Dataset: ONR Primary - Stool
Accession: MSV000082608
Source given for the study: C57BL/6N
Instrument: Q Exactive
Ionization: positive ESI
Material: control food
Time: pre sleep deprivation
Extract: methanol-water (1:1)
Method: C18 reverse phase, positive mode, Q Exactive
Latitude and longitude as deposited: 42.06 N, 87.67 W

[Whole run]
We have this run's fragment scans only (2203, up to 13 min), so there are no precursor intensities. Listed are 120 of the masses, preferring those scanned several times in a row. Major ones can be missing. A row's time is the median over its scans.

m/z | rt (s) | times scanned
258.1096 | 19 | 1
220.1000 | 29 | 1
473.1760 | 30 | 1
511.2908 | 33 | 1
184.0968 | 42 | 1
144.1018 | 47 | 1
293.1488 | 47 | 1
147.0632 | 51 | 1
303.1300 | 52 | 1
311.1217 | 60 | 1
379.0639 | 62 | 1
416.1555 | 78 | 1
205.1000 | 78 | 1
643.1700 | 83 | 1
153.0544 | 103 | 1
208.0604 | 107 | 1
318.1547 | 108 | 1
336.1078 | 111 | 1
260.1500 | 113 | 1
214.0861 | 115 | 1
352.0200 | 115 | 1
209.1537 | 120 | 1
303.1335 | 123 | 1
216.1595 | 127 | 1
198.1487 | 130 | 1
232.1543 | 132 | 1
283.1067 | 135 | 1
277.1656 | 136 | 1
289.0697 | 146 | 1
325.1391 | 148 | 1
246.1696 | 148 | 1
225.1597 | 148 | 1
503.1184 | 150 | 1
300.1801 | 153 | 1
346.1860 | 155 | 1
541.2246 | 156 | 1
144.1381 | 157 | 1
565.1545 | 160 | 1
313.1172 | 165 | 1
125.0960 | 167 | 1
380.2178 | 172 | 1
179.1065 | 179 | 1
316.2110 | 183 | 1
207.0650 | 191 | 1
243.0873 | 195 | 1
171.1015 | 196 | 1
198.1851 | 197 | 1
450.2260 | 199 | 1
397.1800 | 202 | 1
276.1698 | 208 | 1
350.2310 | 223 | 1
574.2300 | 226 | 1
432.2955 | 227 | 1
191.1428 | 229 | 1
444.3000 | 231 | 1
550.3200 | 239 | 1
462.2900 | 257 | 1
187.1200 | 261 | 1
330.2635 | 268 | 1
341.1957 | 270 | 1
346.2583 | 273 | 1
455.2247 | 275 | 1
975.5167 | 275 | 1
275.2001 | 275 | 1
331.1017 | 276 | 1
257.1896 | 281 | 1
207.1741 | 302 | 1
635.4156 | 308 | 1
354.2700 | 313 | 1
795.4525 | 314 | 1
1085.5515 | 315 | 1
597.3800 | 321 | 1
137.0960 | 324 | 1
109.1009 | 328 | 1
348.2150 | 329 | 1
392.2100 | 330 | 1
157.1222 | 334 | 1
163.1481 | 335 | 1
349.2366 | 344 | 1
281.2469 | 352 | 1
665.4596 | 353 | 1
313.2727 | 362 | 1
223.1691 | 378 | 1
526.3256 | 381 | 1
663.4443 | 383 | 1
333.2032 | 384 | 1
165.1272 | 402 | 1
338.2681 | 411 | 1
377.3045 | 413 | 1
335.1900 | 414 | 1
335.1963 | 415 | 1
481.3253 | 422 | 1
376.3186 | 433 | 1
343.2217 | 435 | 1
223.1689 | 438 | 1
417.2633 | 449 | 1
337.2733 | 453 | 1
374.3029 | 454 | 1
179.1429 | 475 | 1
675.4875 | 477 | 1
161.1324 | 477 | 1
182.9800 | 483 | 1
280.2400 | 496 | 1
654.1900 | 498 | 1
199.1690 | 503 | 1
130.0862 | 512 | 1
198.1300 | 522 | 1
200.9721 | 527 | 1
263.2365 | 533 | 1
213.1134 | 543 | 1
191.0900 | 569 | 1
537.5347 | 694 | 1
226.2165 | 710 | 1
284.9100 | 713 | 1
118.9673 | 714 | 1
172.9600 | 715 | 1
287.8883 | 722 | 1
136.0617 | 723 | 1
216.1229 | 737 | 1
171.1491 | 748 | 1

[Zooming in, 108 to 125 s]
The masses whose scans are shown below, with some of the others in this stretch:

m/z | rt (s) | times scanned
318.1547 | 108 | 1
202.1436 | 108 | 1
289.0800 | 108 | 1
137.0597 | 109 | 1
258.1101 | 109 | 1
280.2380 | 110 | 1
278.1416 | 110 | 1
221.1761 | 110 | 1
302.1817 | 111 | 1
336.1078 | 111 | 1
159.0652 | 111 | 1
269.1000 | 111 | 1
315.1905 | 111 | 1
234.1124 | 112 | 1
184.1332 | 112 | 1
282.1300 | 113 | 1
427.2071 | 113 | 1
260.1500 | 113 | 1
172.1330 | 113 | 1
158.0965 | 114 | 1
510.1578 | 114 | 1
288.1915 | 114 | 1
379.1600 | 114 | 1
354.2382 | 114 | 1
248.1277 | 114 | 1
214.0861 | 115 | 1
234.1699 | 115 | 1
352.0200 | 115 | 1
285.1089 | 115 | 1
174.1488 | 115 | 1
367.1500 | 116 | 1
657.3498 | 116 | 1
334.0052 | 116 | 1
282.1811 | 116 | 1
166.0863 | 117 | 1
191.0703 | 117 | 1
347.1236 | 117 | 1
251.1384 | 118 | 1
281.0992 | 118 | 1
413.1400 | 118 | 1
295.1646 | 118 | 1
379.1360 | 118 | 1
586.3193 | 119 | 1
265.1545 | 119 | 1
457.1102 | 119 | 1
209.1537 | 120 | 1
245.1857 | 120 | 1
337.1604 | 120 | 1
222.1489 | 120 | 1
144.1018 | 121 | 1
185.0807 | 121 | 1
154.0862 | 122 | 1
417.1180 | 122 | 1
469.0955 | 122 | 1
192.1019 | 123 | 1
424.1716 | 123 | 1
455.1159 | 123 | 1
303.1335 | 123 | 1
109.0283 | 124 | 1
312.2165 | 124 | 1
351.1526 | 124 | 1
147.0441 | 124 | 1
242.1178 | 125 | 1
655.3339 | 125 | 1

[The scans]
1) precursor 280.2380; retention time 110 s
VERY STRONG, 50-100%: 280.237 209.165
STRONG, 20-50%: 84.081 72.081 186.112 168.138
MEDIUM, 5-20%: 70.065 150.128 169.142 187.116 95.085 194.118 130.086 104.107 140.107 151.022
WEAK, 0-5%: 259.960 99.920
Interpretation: Tentative composition C16H30N3O+.
Fragment ions: m/z 70.065 C4H8N+ | m/z 72.081 C4H10N+ | m/z 84.081 C5H10N+ | m/z 95.085 C7H11+ | m/z 104.107 C5H14NO+ | m/z 140.107 C8H14NO+ | m/z 150.128 C10H16N+ | m/z 168.138 C10H18NO+ | m/z 209.165 C12H21N2O+ | m/z 280.237 precursor

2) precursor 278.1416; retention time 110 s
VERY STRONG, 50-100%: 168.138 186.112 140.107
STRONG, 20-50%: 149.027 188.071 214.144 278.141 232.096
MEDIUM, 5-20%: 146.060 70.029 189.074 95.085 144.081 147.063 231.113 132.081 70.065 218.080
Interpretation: Tentative formulas, best first: C12H24NO4S+, score 0.61. If right, neutral C12H23NO4S, [M+H]+. Assuming C12H24NO4S+: fragments: 214.144 C11H20NO3+, 186.112 C9H16NO3+, 168.138 C10H18NO+, 149.027 C5H9O3S+, 146.060 C9H8NO+, 144.081 C10H10N+, 140.107 C8H14NO+, 132.081 C9H10N+, 95.085 C7H11+, 70.065 C4H8N+, 70.029 C3H4NO+.

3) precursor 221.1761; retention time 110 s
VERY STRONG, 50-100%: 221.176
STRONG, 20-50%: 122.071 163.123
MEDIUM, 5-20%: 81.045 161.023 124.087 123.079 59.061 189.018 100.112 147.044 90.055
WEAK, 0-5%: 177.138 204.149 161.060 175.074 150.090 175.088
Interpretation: Precursor loses NH3 to 204.149. Tentative formulas, best first: C12H21N4+, score 0.86. If right, neutral C12H20N4, [M+H]+. Assuming C12H21N4+: assigned product ions: 204.149 C12H18N3+, 177.138 C11H17N2+, 163.123 C10H15N2+, 124.087 C6H10N3+, 122.071 C6H8N3+, 100.112 C6H14N+, 81.045 C4H5N2+, 59.061 C2H7N2+.

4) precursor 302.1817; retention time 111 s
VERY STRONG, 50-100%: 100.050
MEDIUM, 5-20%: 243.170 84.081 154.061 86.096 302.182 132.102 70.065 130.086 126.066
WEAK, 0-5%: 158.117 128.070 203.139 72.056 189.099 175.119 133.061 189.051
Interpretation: Tentative composition C12H24N5O4+.
Fragment ions: m/z 70.065 C4H8N+ | m/z 84.081 C5H10N+ | m/z 86.096 C5H12N+ | m/z 100.050 C3H6N3O+ | m/z 126.066 C5H8N3O+ | m/z 128.070 C6H10NO2+ | m/z 130.086 C6H12NO2+ | m/z 132.102 C6H14NO2+ | m/z 154.061 C6H8N3O2+ | m/z 158.117 C8H16NO2+ | m/z 203.139 C9H19N2O3+ | m/z 302.182 precursor

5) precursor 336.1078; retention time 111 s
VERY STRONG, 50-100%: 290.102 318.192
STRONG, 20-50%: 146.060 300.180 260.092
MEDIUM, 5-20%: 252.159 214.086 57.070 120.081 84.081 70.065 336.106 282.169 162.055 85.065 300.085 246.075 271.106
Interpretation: Tentative composition C16H18NO7+.
Fragment ions: m/z 57.070 C4H9+ | m/z 70.065 C4H8N+ | m/z 84.081 C5H10N+ | m/z 85.065 C5H9O+ | m/z 120.081 C8H10N+ | m/z 146.060 C9H8NO+ | m/z 162.055 C9H8NO2+ | m/z 214.086 C13H12NO2+ | m/z 260.092 C14H14NO4+ | m/z 290.102 C15H16NO5+ | m/z 336.106 precursor

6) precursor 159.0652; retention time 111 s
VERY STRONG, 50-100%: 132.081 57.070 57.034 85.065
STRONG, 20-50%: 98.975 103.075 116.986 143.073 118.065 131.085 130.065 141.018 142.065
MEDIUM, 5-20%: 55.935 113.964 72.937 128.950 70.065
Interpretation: Precursor loses C2H2O3 to 85.065. Fragments with one fitting formula: 103.075 C5H11O2+, 85.065 C5H9O+, 57.070 C4H9+, 57.034 C3H5O+.

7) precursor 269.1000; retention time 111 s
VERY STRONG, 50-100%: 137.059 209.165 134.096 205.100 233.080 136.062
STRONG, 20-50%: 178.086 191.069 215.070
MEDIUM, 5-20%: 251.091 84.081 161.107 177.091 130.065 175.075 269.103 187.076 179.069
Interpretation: Precursor loses 2 H2O to 233.080. Fragments with one fitting formula: 161.107 C10H13N2+, 136.062 C5H6N5+, 134.096 C9H12N+, 130.065 C9H8N+, 84.081 C5H10N+.

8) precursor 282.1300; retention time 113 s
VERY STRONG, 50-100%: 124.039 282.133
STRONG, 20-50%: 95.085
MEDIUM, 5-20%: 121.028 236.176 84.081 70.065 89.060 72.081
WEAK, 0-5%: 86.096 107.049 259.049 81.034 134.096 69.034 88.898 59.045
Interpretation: Fragments with one fitting formula: 95.085 C7H11+, 89.060 C4H9O2+, 84.081 C5H10N+, 72.081 C4H10N+, 70.065 C4H8N+.

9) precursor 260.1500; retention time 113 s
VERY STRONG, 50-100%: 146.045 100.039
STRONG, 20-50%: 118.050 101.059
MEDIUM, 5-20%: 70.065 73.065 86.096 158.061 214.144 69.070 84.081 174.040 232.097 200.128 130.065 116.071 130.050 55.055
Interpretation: Tentative composition C12H22NO5+.
Fragment ions: m/z 55.055 C4H7+ | m/z 69.070 C5H9+ | m/z 70.065 C4H8N+ | m/z 73.065 C4H9O+ | m/z 84.081 C5H10N+ | m/z 86.096 C5H12N+ | m/z 100.039 C4H6NO2+ | m/z 101.059 C5H9O2+ | m/z 116.071 C5H10NO2+ | m/z 118.050 C4H8NO3+ | m/z 130.050 C5H8NO3+ | m/z 130.065 C9H8N+ | m/z 146.045 C5H8NO4+ | m/z 158.061 C10H8NO+ | m/z 174.040 C6H8NO5+ | m/z 200.128 C10H18NO3+ | m/z 214.144 C11H20NO3+

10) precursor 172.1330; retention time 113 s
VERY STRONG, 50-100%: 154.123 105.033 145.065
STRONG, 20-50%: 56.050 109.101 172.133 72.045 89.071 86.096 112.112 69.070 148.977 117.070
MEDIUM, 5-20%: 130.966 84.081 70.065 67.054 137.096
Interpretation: Likely formula C9H17NO2 ([M+H]+, ion C9H18NO2+).
Fragment ions: m/z 56.050 C3H6N+ | m/z 67.054 C5H7+ | m/z 69.070 C5H9+ | m/z 70.065 C4H8N+ | m/z 72.045 C3H6NO+ | m/z 84.081 C5H10N+ | m/z 86.096 C5H12N+ | m/z 109.101 C8H13+ | m/z 112.112 C7H14N+ | m/z 137.096 C9H13O+ | m/z 154.123 C9H16NO+ | m/z 172.133 precursor

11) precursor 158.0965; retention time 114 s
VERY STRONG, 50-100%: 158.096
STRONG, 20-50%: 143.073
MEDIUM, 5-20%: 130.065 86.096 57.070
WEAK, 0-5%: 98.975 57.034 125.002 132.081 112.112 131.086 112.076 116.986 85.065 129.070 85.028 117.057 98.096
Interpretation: Tentative composition C11H12N+. May be an in-source fragment.
Fragment ions: m/z 129.070 C10H9+ | m/z 130.065 C9H8N+ | m/z 131.086 C10H11+ | m/z 132.081 C9H10N+ | m/z 143.073 C10H9N+• | m/z 158.096 precursor

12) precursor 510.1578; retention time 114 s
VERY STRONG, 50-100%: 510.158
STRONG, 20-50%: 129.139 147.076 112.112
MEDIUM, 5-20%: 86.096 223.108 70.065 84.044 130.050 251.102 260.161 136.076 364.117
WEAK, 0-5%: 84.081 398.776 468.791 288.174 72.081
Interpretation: Fragments with one fitting formula: 147.076 C5H11N2O3+, 136.076 C8H10NO+, 130.050 C5H8NO3+, 129.139 C7H17N2+, 112.112 C7H14N+, 86.096 C5H12N+, 84.081 C5H10N+, 84.044 C4H6NO+, 72.081 C4H10N+, 70.065 C4H8N+.

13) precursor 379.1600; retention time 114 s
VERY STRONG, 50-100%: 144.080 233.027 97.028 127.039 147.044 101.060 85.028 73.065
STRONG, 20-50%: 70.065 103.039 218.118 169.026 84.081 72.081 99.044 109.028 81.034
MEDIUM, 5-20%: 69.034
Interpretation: Fragments with one fitting formula: 144.080 C10H10N+, 127.039 C6H7O3+, 109.028 C6H5O2+, 103.039 C4H7O3+, 101.060 C5H9O2+, 99.044 C5H7O2+, 97.028 C5H5O2+, 85.028 C4H5O2+, 84.081 C5H10N+, 81.034 C5H5O+, 73.065 C4H9O+, 72.081 C4H10N+, 70.065 C4H8N+, 69.034 C4H5O+.

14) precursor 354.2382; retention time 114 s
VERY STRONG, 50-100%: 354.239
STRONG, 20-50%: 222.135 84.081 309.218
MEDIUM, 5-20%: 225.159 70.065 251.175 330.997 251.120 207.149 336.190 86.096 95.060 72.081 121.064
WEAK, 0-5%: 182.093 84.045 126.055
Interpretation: Precursor loses CH3NO to 309.218. Fragments with one fitting formula: 126.055 C6H8NO2+, 121.064 C8H9O+, 95.060 C5H7N2+, 86.096 C5H12N+, 84.081 C5H10N+, 84.045 C4H6NO+, 72.081 C4H10N+, 70.065 C4H8N+.

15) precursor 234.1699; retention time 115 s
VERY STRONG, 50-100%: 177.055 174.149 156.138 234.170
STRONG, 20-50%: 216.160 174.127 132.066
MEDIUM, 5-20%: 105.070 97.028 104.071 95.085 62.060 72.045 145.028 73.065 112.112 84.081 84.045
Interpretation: Likely formula C11H23NO4 ([M+H]+, ion C11H24NO4+).
Chance of each structure for C11H23NO4 [M+H]+: 0.10 CCCCCC(O)C(CC(=O)O)NCCO (in silico) | 0.90 something else
Fragment ions: m/z 62.060 C2H8NO+ | m/z 72.045 C3H6NO+ | m/z 73.065 C4H9O+ | m/z 84.045 C4H6NO+ | m/z 84.081 C5H10N+ | m/z 95.085 C7H11+ | m/z 97.028 C5H5O2+ | m/z 104.071 C4H10NO2+ | m/z 105.070 C8H9+ | m/z 112.112 C7H14N+ | m/z 132.066 C5H10NO3+ | m/z 156.138 C9H18NO+ | m/z 174.149 C9H20NO2+ | m/z 216.160 C11H22NO3+ | m/z 234.170 precursor

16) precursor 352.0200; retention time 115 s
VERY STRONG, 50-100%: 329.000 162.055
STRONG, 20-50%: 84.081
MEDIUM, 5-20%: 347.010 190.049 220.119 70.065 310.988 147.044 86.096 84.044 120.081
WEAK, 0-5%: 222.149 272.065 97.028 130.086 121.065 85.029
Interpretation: Fragments with one fitting formula: 120.081 C8H10N+, 86.096 C5H12N+, 84.081 C5H10N+, 84.044 C4H6NO+, 70.065 C4H8N+.

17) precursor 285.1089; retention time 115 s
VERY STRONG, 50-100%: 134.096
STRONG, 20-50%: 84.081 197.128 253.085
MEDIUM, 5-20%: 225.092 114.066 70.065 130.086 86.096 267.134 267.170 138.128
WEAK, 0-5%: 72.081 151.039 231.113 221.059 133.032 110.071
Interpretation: Fragments with one fitting formula: 130.086 C6H12NO2+, 114.066 C4H8N3O+, 86.096 C5H12N+, 84.081 C5H10N+, 70.065 C4H8N+.

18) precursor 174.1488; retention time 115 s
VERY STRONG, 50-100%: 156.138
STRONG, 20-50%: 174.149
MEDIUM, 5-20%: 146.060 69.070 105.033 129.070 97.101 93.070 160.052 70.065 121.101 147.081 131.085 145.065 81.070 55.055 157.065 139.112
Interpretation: [M+H]+ of C9H19NO2; a weak lead is 9-aminononanoic acid, NCCCCCCCCC(=O)O or something close to it.
Chance of each structure for C9H19NO2 [M+H]+: 0.36 9-aminononanoic acid, NCCCCCCCCC(=O)O | 0.64 something else
Fragment ions: m/z 55.055 C4H7+ | m/z 69.070 C5H9+ | m/z 70.065 C4H8N+ | m/z 81.070 C6H9+ | m/z 93.070 C7H9+ | m/z 97.101 C7H13+ | m/z 121.101 C9H13+ | m/z 139.112 C9H15O+ | m/z 156.138 C9H18NO+ | m/z 174.149 precursor

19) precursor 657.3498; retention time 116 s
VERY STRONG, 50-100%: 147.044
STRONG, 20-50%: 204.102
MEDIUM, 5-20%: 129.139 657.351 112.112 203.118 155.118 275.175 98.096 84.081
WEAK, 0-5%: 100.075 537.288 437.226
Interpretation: Tentative composition C34H49N4O9+.
Chance of each structure for C34H48N4O9 [M+H]+: 0.11 O=C1CC(c2ccc(O)cc2)NCCCNCCCCN(C(=O)C=Cc2ccc(OC3OC(CO)C(O)C(O)C3O)cc2)CCCN1 (in silico) | 0.03 O=C1CC(c2ccc(OC3OC(CO)C(O)C(O)C3O)cc2)NCCCNCCCCN(C(=O)C=Cc2ccc(O)cc2)CCCN1 (in silico) | 0.86 something else
Fragment ions: m/z 84.081 C5H10N+ | m/z 98.096 C6H12N+ | m/z 112.112 C7H14N+ | m/z 129.139 C7H17N2+ | m/z 147.044 C9H7O2+ | m/z 155.118 C8H15N2O+ | m/z 203.118 C12H15N2O+ | m/z 204.102 C12H14NO2+ | m/z 275.175 C16H23N2O2+ | m/z 657.351 precursor

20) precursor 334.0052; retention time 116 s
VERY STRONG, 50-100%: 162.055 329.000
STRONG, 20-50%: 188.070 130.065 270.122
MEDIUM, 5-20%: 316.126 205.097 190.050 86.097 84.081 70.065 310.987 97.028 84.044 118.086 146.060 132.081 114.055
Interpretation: Fragments with one fitting formula: 132.081 C9H10N+, 130.065 C9H8N+, 118.086 C5H12NO2+, 114.055 C5H8NO2+, 97.028 C5H5O2+, 86.097 C5H12N+, 84.081 C5H10N+, 84.044 C4H6NO+, 70.065 C4H8N+.

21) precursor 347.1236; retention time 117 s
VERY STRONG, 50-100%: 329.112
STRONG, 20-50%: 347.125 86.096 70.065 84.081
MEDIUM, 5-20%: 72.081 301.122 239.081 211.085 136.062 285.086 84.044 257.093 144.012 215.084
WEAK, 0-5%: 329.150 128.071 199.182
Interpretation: Level 4: C17H18N2O6 | [M+H]+.
Fragment ions: m/z 70.065 C4H8N+ | m/z 72.081 C4H10N+ | m/z 84.044 C4H6NO+ | m/z 84.081 C5H10N+ | m/z 86.096 C5H12N+ | m/z 128.071 C6H10NO2+ | m/z 239.081 C14H11N2O2+ | m/z 257.093 C14H13N2O3+ | m/z 285.086 C15H13N2O4+ | m/z 329.112 C17H17N2O5+ | m/z 347.125 precursor

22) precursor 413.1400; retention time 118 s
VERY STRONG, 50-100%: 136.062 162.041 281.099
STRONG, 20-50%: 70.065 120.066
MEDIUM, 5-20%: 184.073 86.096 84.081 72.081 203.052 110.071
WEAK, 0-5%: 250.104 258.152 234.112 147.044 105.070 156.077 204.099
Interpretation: Likely N6-Threonylcarbamoyladenosine, CC(O)C(NC(=O)Nc1ncnc2c1ncn2C1OC(CO)C(O)C1O)C(=O)O (C15H20N6O8, [M+H]+). Likely class: Purine nucleosides.
Chance of each structure for C15H20N6O8 [M+H]+: 0.73 N6-Threonylcarbamoyladenosine, CC(O)C(NC(=O)Nc1ncnc2c1ncn2C1OC(CO)C(O)C1O)C(=O)O | 0.27 something else
Fragment ions: m/z 70.065 C4H8N+ | m/z 72.081 C4H10N+ | m/z 84.081 C5H10N+ | m/z 86.096 C5H12N+ | m/z 110.071 C5H8N3+ | m/z 120.066 C4H10NO3+ (*NC(C(=O)O)C(C)O) | m/z 136.062 C5H6N5+ protonated adenine | m/z 162.041 C6H4N5O+ | m/z 281.099 C10H13N6O4+ (*n1cnc2c(NC(=O)NC(C(=O)O)C(C)O)ncnc21)

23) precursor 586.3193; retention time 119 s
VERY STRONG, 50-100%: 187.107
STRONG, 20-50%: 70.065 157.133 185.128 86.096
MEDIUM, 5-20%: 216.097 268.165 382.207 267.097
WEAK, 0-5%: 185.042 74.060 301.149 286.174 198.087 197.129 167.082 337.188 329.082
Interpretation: Likely formula C25H43N7O9 ([M+H]+, ion C25H44N7O9+). Likely class: Polypeptides.
Fragment ions: m/z 70.065 C4H8N+ | m/z 74.060 C3H8NO+ | m/z 86.096 C5H12N+ | m/z 157.133 C8H17N2O+ | m/z 185.128 C9H17N2O2+ | m/z 187.107 C8H15N2O3+ | m/z 216.097 C8H14N3O4+ | m/z 267.097 C12H15N2O5+ | m/z 268.165 C13H22N3O3+ | m/z 301.149 C11H25O9+

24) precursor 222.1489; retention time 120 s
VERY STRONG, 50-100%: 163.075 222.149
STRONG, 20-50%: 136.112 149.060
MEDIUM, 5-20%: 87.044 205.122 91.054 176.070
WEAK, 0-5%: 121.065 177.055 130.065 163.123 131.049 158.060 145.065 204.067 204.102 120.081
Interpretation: Ion formula C13H20NO2+; adduct and structure open.
Fragment ions: m/z 87.044 C4H7O2+ | m/z 91.054 C7H7+ | m/z 121.065 C8H9O+ | m/z 136.112 C9H14N+ | m/z 149.060 C9H9O2+ | m/z 163.075 C10H11O2+ | m/z 205.122 C13H17O2+ | m/z 222.149 precursor

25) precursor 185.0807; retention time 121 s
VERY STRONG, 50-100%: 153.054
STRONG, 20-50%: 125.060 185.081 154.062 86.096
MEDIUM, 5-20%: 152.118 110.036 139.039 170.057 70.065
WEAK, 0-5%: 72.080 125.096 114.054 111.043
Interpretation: Putatively 3,4,5-Trimethoxyphenol (C9H12O4, [M+H]+): COc1c(OC)cc(O)cc1OC. Belongs to Benzenoids > Phenols.
Fragment ions: m/z 111.043 C6H7O2+ | m/z 125.060 C7H9O2+ | m/z 139.039 C7H7O3+ | m/z 153.054 C8H9O3+ | m/z 154.062 C8H10O3+• | m/z 185.081 precursor

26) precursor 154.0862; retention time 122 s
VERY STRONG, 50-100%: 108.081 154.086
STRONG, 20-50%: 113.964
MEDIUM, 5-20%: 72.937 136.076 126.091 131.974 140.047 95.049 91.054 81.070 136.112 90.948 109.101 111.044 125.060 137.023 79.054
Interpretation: Ion formula C8H12NO2+; adduct and structure open.
Fragment ions: m/z 79.054 C6H7+ | m/z 81.070 C6H9+ | m/z 91.054 C7H7+ | m/z 95.049 C6H7O+ | m/z 108.081 C7H10N+ | m/z 111.044 C6H7O2+ | m/z 125.060 C7H9O2+ | m/z 126.091 C7H12NO+ | m/z 136.076 C8H10NO+ | m/z 154.086 precursor

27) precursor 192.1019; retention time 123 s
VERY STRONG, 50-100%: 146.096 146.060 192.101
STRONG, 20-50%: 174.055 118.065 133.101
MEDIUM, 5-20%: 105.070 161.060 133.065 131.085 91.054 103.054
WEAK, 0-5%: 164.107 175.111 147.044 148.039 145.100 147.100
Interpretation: Ion formula C11H14NO2+; adduct and structure open.
Fragment ions: m/z 91.054 C7H7+ | m/z 103.054 C8H7+ | m/z 105.070 C8H9+ | m/z 118.065 C8H8N+ | m/z 131.085 C10H11+ | m/z 133.065 C9H9O+ | m/z 133.101 C10H13+ | m/z 146.060 C9H8NO+ | m/z 146.096 C10H12N+ | m/z 147.044 C9H7O2+ | m/z 148.039 C8H6NO2+ | m/z 161.060 C10H9O2+ | m/z 164.107 C10H14NO+ | m/z 192.101 precursor

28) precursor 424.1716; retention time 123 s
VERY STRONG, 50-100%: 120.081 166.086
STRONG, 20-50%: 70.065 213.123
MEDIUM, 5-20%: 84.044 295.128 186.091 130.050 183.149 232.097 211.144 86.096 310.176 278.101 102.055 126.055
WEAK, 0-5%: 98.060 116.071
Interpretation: Likely formula C19H25N3O8 ([M+H]+, ion C19H26N3O8+). Likely class: Carboxylic acids and derivatives.
Chance of each structure for C19H25N3O8 [M+H]+: 0.17 NC(CCC(=O)NC(CCC(=O)NC(Cc1ccccc1)C(=O)O)C(=O)O)C(=O)O (in silico) | 0.03 NC(CCC(=O)NC(CCC(=O)O)C(=O)NC(Cc1ccccc1)C(=O)O)C(=O)O (in silico) | 0.80 something else
Fragment ions: m/z 70.065 C4H8N+ | m/z 84.044 C4H6NO+ | m/z 86.096 C5H12N+ | m/z 98.060 C5H8NO+ | m/z 102.055 C4H8NO2+ | m/z 116.071 C5H10NO2+ | m/z 120.081 C8H10N+ | m/z 126.055 C6H8NO2+ | m/z 130.050 C5H8NO3+ | m/z 166.086 C9H12NO2+ | m/z 183.149 C10H19N2O+ | m/z 186.091 C12H12NO+ | m/z 211.144 C11H19N2O2+ | m/z 213.123 C10H17N2O3+ | m/z 232.097 C13H14NO3+ | m/z 278.101 C14H16NO5+ | m/z 295.128 C14H19N2O5+ | m/z 310.176 C15H24N3O4+

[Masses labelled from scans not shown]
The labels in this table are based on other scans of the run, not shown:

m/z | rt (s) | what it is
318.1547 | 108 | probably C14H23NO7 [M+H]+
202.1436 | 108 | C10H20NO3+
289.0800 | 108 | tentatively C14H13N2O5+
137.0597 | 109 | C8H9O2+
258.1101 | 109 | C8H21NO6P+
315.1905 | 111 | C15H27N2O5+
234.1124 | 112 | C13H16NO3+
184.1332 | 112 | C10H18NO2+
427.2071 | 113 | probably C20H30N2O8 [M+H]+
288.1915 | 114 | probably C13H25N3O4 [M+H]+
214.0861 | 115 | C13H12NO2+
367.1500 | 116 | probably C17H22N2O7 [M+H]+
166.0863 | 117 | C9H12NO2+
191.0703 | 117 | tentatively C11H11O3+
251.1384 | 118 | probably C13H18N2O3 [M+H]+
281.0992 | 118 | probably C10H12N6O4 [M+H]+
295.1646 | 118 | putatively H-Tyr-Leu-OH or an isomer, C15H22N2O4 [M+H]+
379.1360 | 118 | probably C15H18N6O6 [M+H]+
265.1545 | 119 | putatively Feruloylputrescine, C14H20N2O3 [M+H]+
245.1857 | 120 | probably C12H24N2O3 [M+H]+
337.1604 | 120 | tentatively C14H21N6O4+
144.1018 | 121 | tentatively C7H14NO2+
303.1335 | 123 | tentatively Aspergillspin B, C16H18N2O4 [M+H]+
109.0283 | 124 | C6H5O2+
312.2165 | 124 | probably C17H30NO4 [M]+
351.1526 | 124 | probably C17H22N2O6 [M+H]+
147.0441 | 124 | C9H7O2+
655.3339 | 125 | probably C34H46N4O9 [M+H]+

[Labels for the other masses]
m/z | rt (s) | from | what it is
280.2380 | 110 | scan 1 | tentatively C16H30N3O+
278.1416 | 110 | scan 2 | not assigned
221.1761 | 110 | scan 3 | not assigned
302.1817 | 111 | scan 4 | tentatively C12H24N5O4+
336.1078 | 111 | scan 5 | tentatively C16H18NO7+
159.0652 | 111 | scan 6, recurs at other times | not assigned (perhaps background, or a peak's tail)
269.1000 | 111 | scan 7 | not assigned
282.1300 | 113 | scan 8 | not assigned
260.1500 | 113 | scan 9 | tentatively C12H22NO5+
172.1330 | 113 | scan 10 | probably C9H17NO2 [M+H]+
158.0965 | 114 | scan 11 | tentatively C11H12N+
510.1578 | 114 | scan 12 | not assigned
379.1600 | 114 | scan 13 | not assigned
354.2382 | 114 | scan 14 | not assigned
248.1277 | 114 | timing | probably [M+H-NH3]+ of the molecule that gives 265.1545 (putatively Feruloylputrescine)
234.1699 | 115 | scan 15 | probably C11H23NO4 [M+H]+
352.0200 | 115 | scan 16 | not assigned
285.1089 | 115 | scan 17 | not assigned
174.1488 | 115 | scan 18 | tentatively 9-aminononanoic acid or an isomer, C9H19NO2 [M+H]+
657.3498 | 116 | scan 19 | tentatively C34H49N4O9+
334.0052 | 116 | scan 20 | not assigned
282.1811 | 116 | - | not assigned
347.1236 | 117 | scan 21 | probably C17H18N2O6 [M+H]+
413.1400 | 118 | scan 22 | likely N6-Threonylcarbamoyladenosine, C15H20N6O8 [M+H]+
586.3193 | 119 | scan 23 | probably C25H43N7O9 [M+H]+
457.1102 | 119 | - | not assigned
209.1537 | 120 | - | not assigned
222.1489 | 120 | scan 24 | C13H20NO2+
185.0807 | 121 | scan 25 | putatively 3,4,5-Trimethoxyphenol, C9H12O4 [M+H]+
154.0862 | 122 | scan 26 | C8H12NO2+
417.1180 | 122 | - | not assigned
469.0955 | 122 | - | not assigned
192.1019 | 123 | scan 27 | C11H14NO2+
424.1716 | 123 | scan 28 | probably C19H25N3O8 [M+H]+
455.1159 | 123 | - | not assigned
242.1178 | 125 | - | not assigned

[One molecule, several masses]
- At 119 s, 2 masses probably come from one molecule, putatively Feruloylputrescine (C14H20N2O3): 265.1545 [M+H]+ and 248.1277 [M+H-NH3]+.